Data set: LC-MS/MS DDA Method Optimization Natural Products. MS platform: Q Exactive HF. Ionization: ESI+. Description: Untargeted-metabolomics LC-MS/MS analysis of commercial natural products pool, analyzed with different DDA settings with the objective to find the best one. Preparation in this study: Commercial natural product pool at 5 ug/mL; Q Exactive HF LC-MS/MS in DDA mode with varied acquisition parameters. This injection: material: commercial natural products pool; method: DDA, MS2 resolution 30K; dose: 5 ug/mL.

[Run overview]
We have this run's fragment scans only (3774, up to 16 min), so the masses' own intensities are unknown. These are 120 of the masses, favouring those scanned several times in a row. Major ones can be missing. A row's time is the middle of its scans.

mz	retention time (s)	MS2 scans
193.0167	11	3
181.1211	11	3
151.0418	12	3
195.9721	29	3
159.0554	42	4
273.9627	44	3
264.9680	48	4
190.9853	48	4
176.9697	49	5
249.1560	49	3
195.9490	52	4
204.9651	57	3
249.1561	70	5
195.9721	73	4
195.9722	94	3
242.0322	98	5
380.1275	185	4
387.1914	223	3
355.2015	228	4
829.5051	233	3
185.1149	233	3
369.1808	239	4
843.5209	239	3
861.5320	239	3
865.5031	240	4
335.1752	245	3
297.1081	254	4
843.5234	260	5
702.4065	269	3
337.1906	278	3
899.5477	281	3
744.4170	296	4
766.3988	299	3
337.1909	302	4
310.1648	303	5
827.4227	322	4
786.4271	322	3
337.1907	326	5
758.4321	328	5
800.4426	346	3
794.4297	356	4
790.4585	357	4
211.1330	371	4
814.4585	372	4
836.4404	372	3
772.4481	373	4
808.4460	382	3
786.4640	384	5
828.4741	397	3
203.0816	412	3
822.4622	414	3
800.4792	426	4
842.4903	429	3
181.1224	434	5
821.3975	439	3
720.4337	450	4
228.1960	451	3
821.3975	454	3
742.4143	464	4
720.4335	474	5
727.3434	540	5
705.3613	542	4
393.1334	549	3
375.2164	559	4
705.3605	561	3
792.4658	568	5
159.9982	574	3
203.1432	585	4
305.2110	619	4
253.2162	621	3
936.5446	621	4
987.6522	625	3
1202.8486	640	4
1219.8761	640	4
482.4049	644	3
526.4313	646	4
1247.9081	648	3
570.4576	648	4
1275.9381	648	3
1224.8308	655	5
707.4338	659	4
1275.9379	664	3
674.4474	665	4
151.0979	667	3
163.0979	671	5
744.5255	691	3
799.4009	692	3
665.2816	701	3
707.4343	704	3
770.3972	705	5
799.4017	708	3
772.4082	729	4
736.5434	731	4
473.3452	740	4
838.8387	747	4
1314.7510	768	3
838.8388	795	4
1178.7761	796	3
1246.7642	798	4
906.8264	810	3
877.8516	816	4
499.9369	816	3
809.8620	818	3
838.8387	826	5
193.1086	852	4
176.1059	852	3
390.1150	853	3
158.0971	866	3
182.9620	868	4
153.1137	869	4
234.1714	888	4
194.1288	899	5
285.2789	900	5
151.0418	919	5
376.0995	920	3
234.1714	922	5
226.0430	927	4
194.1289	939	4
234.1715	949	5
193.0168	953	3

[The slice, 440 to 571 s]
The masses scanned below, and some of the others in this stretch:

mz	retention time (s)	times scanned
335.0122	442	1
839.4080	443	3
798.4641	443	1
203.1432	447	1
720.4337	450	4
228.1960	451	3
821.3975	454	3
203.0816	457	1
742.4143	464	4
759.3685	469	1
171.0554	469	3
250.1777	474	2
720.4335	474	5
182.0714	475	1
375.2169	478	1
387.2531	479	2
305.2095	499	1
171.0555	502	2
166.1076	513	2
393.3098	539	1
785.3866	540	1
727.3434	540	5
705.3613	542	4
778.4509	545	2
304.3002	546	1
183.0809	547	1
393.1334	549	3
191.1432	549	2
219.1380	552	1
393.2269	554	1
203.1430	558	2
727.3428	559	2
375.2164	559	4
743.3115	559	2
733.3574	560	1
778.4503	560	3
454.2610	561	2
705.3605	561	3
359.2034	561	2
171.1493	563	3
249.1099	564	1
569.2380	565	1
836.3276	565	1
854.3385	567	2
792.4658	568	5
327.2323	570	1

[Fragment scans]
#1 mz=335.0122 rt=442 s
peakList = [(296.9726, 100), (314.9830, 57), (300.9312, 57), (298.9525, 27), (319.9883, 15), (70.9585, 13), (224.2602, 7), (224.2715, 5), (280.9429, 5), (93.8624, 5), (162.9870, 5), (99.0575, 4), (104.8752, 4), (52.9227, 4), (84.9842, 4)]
Likely inorganic or metal-containing ion.

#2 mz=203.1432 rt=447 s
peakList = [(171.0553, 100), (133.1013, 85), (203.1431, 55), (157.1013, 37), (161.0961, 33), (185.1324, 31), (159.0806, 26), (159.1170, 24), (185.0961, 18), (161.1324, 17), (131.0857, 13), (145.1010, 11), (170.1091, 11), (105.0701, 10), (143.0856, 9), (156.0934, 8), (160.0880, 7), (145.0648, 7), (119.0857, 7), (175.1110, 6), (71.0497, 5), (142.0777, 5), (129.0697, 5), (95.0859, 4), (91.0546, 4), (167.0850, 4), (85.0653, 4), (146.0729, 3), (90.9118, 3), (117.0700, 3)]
The ion is C14H19O+.
Assigned peaks: m/z 203.1431 precursor; m/z 185.1324 C14H17+ (H2O lost); m/z 175.1110 C12H15O+ (C2H4 lost); m/z 170.1091 C13H14+•; m/z 161.1324 C12H17+ (C2H2O lost); m/z 161.0961 C11H13O+ (C3H6 lost); m/z 159.1170 C12H15+ (C2H4O lost); m/z 159.0806 C11H11O+ (C3H8 lost); m/z 157.1013 C12H13+ (C2H6O lost); m/z 145.1010 C11H13+ (C3H6O lost); m/z 145.0648 C10H9O+ (C4H10 lost); m/z 143.0856 C11H11+ (C3H8O lost); m/z 133.1013 C10H13+ (C4H6O lost); m/z 131.0857 C10H11+ (C4H8O lost); m/z 129.0697 C10H9+ (C4H10O lost); m/z 119.0857 C9H11+ (C5H8O lost); m/z 105.0701 C8H9+ (C6H10O lost); m/z 95.0859 C7H11+; m/z 71.0497 C4H7O+

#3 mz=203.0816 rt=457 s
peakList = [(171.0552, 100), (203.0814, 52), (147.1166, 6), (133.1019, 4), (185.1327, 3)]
Likely formula C11H10N2O2 ([M+H]+, ion C11H11N2O2+).
Assigned peaks: m/z 203.0814 precursor; m/z 171.0552 C10H7N2O+ (CH4O lost)

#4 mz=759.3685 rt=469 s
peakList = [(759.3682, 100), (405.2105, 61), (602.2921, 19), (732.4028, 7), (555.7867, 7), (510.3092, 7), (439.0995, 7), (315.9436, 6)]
Tentative composition C38H52N6NaO9+.
Assigned peaks: m/z 759.3682 precursor; m/z 602.2921 C28H43N4NaO9+•

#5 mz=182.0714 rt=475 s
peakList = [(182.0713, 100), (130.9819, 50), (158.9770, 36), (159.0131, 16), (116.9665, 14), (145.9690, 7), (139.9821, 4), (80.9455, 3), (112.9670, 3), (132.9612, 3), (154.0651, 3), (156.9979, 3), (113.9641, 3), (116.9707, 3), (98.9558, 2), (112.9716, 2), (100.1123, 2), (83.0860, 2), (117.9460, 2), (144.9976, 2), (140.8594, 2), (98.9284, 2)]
Likely inorganic or metal-containing ion.

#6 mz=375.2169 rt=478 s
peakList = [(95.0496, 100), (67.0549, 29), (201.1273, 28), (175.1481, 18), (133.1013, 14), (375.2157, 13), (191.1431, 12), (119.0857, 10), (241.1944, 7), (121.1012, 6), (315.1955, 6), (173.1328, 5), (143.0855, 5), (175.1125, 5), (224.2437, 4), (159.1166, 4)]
Tentatively Forskolin, C=CC1(C)CC(=O)C2(O)C(C)(O1)C(OC(C)=O)C(O)C1C(C)(C)CCC(O)C12C or a related isomer (C22H34O7, [M+H-2H2O]+). Class: Prenol lipids.
Chance of each structure: Forskolin, C=CC1(C)CC(=O)C2(O)C(C)(O1)C(OC(C)=O)C(O)C1C(C)(C)CCC(O)C12C as [M+H-2H2O]+: 0.36; C=CC1(C)CC(=O)C2(O)C(C)(O1)C(OC(C)=O)C=C1C(C)(C)CCC(O)C12C as [M+H-H2O]+: 0.14; Isoforskolin, C=CC1(C)CC(=O)C2(O)C(C)(O1)C(O)C(OC(C)=O)C1C(C)(C)CCC(O)C12C as [M+H-2H2O]+: 0.11; other: 0.39
Assigned peaks: m/z 375.2157 precursor; m/z 315.1955 C20H27O3+ (C2H4O2 lost); m/z 241.1944 C18H25+; m/z 201.1273 C14H17O+; m/z 191.1431 C13H19O+; m/z 175.1481 C13H19+; m/z 175.1125 C12H15O+; m/z 173.1328 C13H17+; m/z 159.1166 C12H15+; m/z 143.0855 C11H11+; m/z 133.1013 C10H13+; m/z 121.1012 C9H13+; m/z 119.0857 C9H11+; m/z 95.0496 C6H7O+; m/z 67.0549 C5H7+

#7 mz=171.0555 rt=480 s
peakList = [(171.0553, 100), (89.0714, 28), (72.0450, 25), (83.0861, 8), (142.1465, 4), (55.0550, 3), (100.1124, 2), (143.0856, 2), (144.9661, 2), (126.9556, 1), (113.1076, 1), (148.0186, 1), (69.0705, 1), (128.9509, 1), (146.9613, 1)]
Small ions: 89.0714 C3H9N2O+. No confident formula. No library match.

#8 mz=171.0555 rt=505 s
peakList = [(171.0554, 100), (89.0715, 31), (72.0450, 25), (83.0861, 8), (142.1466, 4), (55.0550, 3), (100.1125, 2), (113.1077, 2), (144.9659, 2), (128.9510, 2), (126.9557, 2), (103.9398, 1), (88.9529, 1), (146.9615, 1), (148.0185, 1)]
Tentative composition C10H7N2O+. May be an in-source fragment.

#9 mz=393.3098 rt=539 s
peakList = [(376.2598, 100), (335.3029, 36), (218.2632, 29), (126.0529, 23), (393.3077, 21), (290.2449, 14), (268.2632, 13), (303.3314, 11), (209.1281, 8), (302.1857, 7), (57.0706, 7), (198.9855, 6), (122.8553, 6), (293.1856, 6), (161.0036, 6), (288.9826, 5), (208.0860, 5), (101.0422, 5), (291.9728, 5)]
Tentative composition C21H42N2NaO3+. This ion alone may not settle the call. Much of the strong signal is not assigned to this ion.

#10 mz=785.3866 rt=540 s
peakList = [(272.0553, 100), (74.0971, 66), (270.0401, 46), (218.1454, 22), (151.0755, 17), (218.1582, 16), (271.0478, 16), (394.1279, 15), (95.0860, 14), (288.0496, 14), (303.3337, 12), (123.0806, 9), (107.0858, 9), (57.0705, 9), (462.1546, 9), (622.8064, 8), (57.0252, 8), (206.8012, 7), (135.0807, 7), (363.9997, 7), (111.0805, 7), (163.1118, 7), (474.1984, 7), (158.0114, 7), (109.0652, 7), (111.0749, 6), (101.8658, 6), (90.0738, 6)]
Small ions: 163.1118 C11H15O+, 135.0807 C9H11O+, 123.0806 C8H11O+, 111.0805 C7H11O+, 109.0652 C7H9O+, 107.0858 C8H11+, 95.0860 C7H11+, 74.0971 C4H12N+, 57.0705 C4H9+. No confident formula. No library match.

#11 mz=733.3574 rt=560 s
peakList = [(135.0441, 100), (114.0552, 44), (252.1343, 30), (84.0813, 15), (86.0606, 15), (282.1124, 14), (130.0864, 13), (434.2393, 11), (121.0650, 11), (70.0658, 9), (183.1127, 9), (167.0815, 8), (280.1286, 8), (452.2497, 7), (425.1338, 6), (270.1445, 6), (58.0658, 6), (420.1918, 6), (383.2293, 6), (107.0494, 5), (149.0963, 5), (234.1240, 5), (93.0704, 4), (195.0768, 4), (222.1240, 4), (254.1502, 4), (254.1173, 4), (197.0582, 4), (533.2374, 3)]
Tentative composition C38H49N6O9+. This ion alone may not settle the call.
Assigned peaks: m/z 452.2497 C21H34N5O6+; m/z 420.1918 C24H26N3O4+; m/z 282.1124 C17H16NO3+; m/z 270.1445 C12H20N3O4+; m/z 252.1343 C12H18N3O3+; m/z 234.1240 C12H16N3O2+; m/z 195.0768 C9H11N2O3+; m/z 183.1127 C9H15N2O2+; m/z 167.0815 C8H11N2O2+; m/z 149.0963 C10H13O+; m/z 135.0441 C8H7O2+; m/z 130.0864 C6H12NO2+; m/z 121.0650 C8H9O+; m/z 114.0552 C5H8NO2+; m/z 107.0494 C7H7O+; m/z 93.0704 C7H9+; m/z 86.0606 C4H8NO+; m/z 84.0813 C5H10N+; m/z 70.0658 C4H8N+; m/z 58.0658 C3H8N+

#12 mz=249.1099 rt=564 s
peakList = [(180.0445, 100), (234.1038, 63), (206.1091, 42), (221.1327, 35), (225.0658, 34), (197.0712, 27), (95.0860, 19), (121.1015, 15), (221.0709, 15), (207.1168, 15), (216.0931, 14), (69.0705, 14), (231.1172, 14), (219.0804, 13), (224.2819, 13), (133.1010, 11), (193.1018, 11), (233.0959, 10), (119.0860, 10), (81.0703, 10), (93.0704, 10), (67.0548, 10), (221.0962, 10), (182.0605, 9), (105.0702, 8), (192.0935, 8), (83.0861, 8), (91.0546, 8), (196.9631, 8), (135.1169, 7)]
Small ions: 135.1169 C10H15+, 133.1010 C10H13+, 121.1015 C9H13+, 119.0860 C9H11+, 105.0702 C8H9+, 95.0860 C7H11+, 93.0704 C7H9+, 91.0546 C7H7+, 83.0861 C6H11+, 81.0703 C6H9+, 69.0705 C5H9+, 67.0548 C5H7+. No confident formula. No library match.

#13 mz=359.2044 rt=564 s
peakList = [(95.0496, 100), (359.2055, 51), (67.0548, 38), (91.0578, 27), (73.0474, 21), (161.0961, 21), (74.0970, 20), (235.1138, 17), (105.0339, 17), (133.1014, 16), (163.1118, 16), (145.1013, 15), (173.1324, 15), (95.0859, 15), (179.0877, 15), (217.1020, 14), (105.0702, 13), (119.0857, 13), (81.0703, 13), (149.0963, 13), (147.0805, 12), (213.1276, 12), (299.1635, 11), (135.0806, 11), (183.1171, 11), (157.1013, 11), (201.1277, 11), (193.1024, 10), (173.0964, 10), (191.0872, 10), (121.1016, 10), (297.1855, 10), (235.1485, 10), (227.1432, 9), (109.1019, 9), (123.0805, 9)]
Small ions: 173.1324 C13H17+, 163.1118 C11H15O+, 157.1013 C12H13+, 149.0963 C10H13O+, 145.1013 C11H13+, 135.0806 C9H11O+, 133.1014 C10H13+, 123.0805 C8H11O+, 121.1016 C9H13+, 119.0857 C9H11+, 109.1019 C8H13+, 105.0702 C8H9+, 95.0859 C7H11+, 95.0496 C6H7O+, 81.0703 C6H9+, 74.0970 C4H12N+, 67.0548 C5H7+. No confident formula. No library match.

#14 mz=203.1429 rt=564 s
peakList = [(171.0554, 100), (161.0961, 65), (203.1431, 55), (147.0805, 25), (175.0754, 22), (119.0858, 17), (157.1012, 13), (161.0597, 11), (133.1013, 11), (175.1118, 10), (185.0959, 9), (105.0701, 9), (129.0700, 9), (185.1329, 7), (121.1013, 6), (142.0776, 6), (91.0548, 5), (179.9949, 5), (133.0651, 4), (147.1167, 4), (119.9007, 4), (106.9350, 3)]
The ion is C14H19O+.
Assigned peaks: m/z 203.1431 precursor; m/z 185.1329 C14H17+ (H2O lost); m/z 175.1118 C12H15O+ (C2H4 lost); m/z 161.0961 C11H13O+ (C3H6 lost); m/z 157.1012 C12H13+ (C2H6O lost); m/z 147.1167 C11H15+ (C3H4O lost); m/z 147.0805 C10H11O+ (C4H8 lost); m/z 133.1013 C10H13+ (C4H6O lost); m/z 133.0651 C9H9O+ (C5H10 lost); m/z 129.0700 C10H9+ (C4H10O lost); m/z 121.1013 C9H13+ (C5H6O lost); m/z 119.0858 C9H11+ (C5H8O lost); m/z 105.0701 C8H9+ (C6H10O lost); m/z 91.0548 C7H7+

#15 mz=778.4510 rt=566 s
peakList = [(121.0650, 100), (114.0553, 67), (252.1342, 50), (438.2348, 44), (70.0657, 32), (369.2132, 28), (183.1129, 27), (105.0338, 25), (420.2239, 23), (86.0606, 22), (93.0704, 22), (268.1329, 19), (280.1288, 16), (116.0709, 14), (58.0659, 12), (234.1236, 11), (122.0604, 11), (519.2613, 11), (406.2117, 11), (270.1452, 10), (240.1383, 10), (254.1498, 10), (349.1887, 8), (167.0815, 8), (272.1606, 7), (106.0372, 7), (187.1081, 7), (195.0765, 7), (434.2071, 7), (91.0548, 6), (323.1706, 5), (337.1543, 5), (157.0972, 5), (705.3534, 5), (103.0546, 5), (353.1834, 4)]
Small ions: 167.0815 C8H11N2O2+, 157.0972 C7H13N2O2+, 122.0604 C7H8NO+, 121.0650 C8H9O+, 116.0709 C5H10NO2+, 114.0553 C5H8NO2+, 93.0704 C7H9+, 91.0548 C7H7+, 86.0606 C4H8NO+, 70.0657 C4H8N+. No confident formula. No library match.

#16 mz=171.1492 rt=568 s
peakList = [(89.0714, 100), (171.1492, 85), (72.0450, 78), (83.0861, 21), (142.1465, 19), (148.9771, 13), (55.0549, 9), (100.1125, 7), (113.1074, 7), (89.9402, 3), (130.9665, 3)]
Likely formula C9H18N2O ([M+H]+, ion C9H19N2O+).
Chance of each structure for C9H18N2O [M+H]+: 3-Cyclohexyl-1,1-dimethylurea, CN(C)C(=O)NC1CCCCC1: 0.15; other: 0.85
Assigned peaks: m/z 171.1492 precursor; m/z 113.1074 C6H13N2+ (C3H6O lost); m/z 100.1125 C6H14N+ (C3H5NO lost); m/z 89.0714 C3H9N2O+ (C6H10 lost); m/z 83.0861 C6H11+ (C3H8N2O lost); m/z 72.0450 C3H6NO+ (C6H13N lost); m/z 55.0549 C4H7+

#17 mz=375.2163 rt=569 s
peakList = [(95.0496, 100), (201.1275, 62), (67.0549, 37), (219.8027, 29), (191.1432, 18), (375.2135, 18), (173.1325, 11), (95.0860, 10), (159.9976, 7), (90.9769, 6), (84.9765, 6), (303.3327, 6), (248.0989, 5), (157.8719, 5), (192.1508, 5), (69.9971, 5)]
Tentatively Forskolin, C=CC1(C)CC(=O)C2(O)C(C)(O1)C(OC(C)=O)C(O)C1C(C)(C)CCC(O)C12C or a related isomer (C22H34O7, [M+H-2H2O]+). Class: Prenol lipids.
Chance of each structure: Forskolin, C=CC1(C)CC(=O)C2(O)C(C)(O1)C(OC(C)=O)C(O)C1C(C)(C)CCC(O)C12C as [M+H-2H2O]+: 0.30; Isoforskolin, C=CC1(C)CC(=O)C2(O)C(C)(O1)C(O)C(OC(C)=O)C1C(C)(C)CCC(O)C12C as [M+H-2H2O]+: 0.12; C=CC1(C)CC(=O)C2(O)C(C)(O1)C(OC(C)=O)C=C1C(C)(C)CCC(O)C12C as [M+H-H2O]+: 0.09; other: 0.49
Assigned peaks: m/z 375.2135 precursor; m/z 201.1275 C14H17O+; m/z 191.1432 C13H19O+; m/z 173.1325 C13H17+; m/z 95.0860 C7H11+; m/z 95.0496 C6H7O+; m/z 67.0549 C5H7+

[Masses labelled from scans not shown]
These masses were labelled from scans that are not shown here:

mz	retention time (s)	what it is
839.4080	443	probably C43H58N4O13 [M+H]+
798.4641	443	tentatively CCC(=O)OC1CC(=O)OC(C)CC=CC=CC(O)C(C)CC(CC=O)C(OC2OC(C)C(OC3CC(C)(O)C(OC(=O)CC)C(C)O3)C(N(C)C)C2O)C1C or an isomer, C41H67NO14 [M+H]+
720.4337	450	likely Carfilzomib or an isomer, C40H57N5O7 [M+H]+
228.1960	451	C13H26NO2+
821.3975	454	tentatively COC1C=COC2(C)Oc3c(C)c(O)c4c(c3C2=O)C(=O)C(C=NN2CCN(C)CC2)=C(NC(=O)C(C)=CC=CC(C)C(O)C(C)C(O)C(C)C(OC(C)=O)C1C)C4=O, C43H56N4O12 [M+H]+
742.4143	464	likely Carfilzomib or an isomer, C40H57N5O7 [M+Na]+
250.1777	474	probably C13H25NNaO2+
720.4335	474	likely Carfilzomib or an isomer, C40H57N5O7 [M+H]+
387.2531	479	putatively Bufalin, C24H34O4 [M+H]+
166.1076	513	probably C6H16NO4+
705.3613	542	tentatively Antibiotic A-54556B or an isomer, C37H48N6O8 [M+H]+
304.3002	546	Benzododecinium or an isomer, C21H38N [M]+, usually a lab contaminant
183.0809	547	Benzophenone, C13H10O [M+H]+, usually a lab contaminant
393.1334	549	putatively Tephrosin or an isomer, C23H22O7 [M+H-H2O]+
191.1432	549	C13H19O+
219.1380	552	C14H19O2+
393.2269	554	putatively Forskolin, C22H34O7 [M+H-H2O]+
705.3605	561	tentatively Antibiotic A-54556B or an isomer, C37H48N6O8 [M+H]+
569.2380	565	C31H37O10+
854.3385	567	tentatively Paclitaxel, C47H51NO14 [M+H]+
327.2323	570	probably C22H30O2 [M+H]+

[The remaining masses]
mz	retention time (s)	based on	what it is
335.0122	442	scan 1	probably an inorganic or metal-containing ion
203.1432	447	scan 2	C14H19O+
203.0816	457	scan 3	probably C11H10N2O2 [M+H]+
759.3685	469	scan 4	tentatively C38H52N6NaO9+
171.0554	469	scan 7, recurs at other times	unknown (perhaps background, or a peak's tail)
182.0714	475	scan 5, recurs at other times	probably an inorganic or metal-containing ion (perhaps background, or a peak's tail)
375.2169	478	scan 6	tentatively Forskolin or an isomer, C22H34O7 [M+H-2H2O]+
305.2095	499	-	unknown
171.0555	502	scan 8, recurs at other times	tentatively C10H7N2O+ (perhaps background, or a peak's tail)
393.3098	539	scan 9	tentatively C21H42N2NaO3+ (the spectrum may be mixed)
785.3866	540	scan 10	unknown
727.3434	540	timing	probably [M+Na]+ of the molecule that gives 705.3613 (tentatively Antibiotic A-54556B or an isomer)
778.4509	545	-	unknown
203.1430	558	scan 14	C14H19O+
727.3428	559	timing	probably [M+Na]+ of the molecule that gives 705.3605 (tentatively Antibiotic A-54556B or an isomer)
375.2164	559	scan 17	tentatively Forskolin or an isomer, C22H34O7 [M+H-2H2O]+
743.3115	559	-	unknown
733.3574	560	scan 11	tentatively C38H49N6O9+
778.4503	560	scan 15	unknown
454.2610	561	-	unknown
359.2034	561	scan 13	unknown
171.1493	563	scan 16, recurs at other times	probably C9H18N2O [M+H]+ (perhaps background, or a peak's tail)
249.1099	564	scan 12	unknown
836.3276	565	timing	probably [M+H-H2O]+ of the molecule that gives 854.3385 (tentatively Paclitaxel)
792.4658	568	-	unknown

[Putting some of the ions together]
- At 542 s, 2 masses probably come from one molecule, tentatively Antibiotic A-54556B or an isomer (C37H48N6O8): 705.3613 [M+H]+ and 727.3434 [M+Na]+.
- At 561 s, 2 masses probably come from one molecule, tentatively Antibiotic A-54556B or an isomer (C37H48N6O8): 705.3605 [M+H]+ and 727.3428 [M+Na]+.
- At 567 s, 2 masses probably come from one molecule, tentatively Paclitaxel (C47H51NO14): 854.3385 [M+H]+ and 836.3276 [M+H-H2O]+.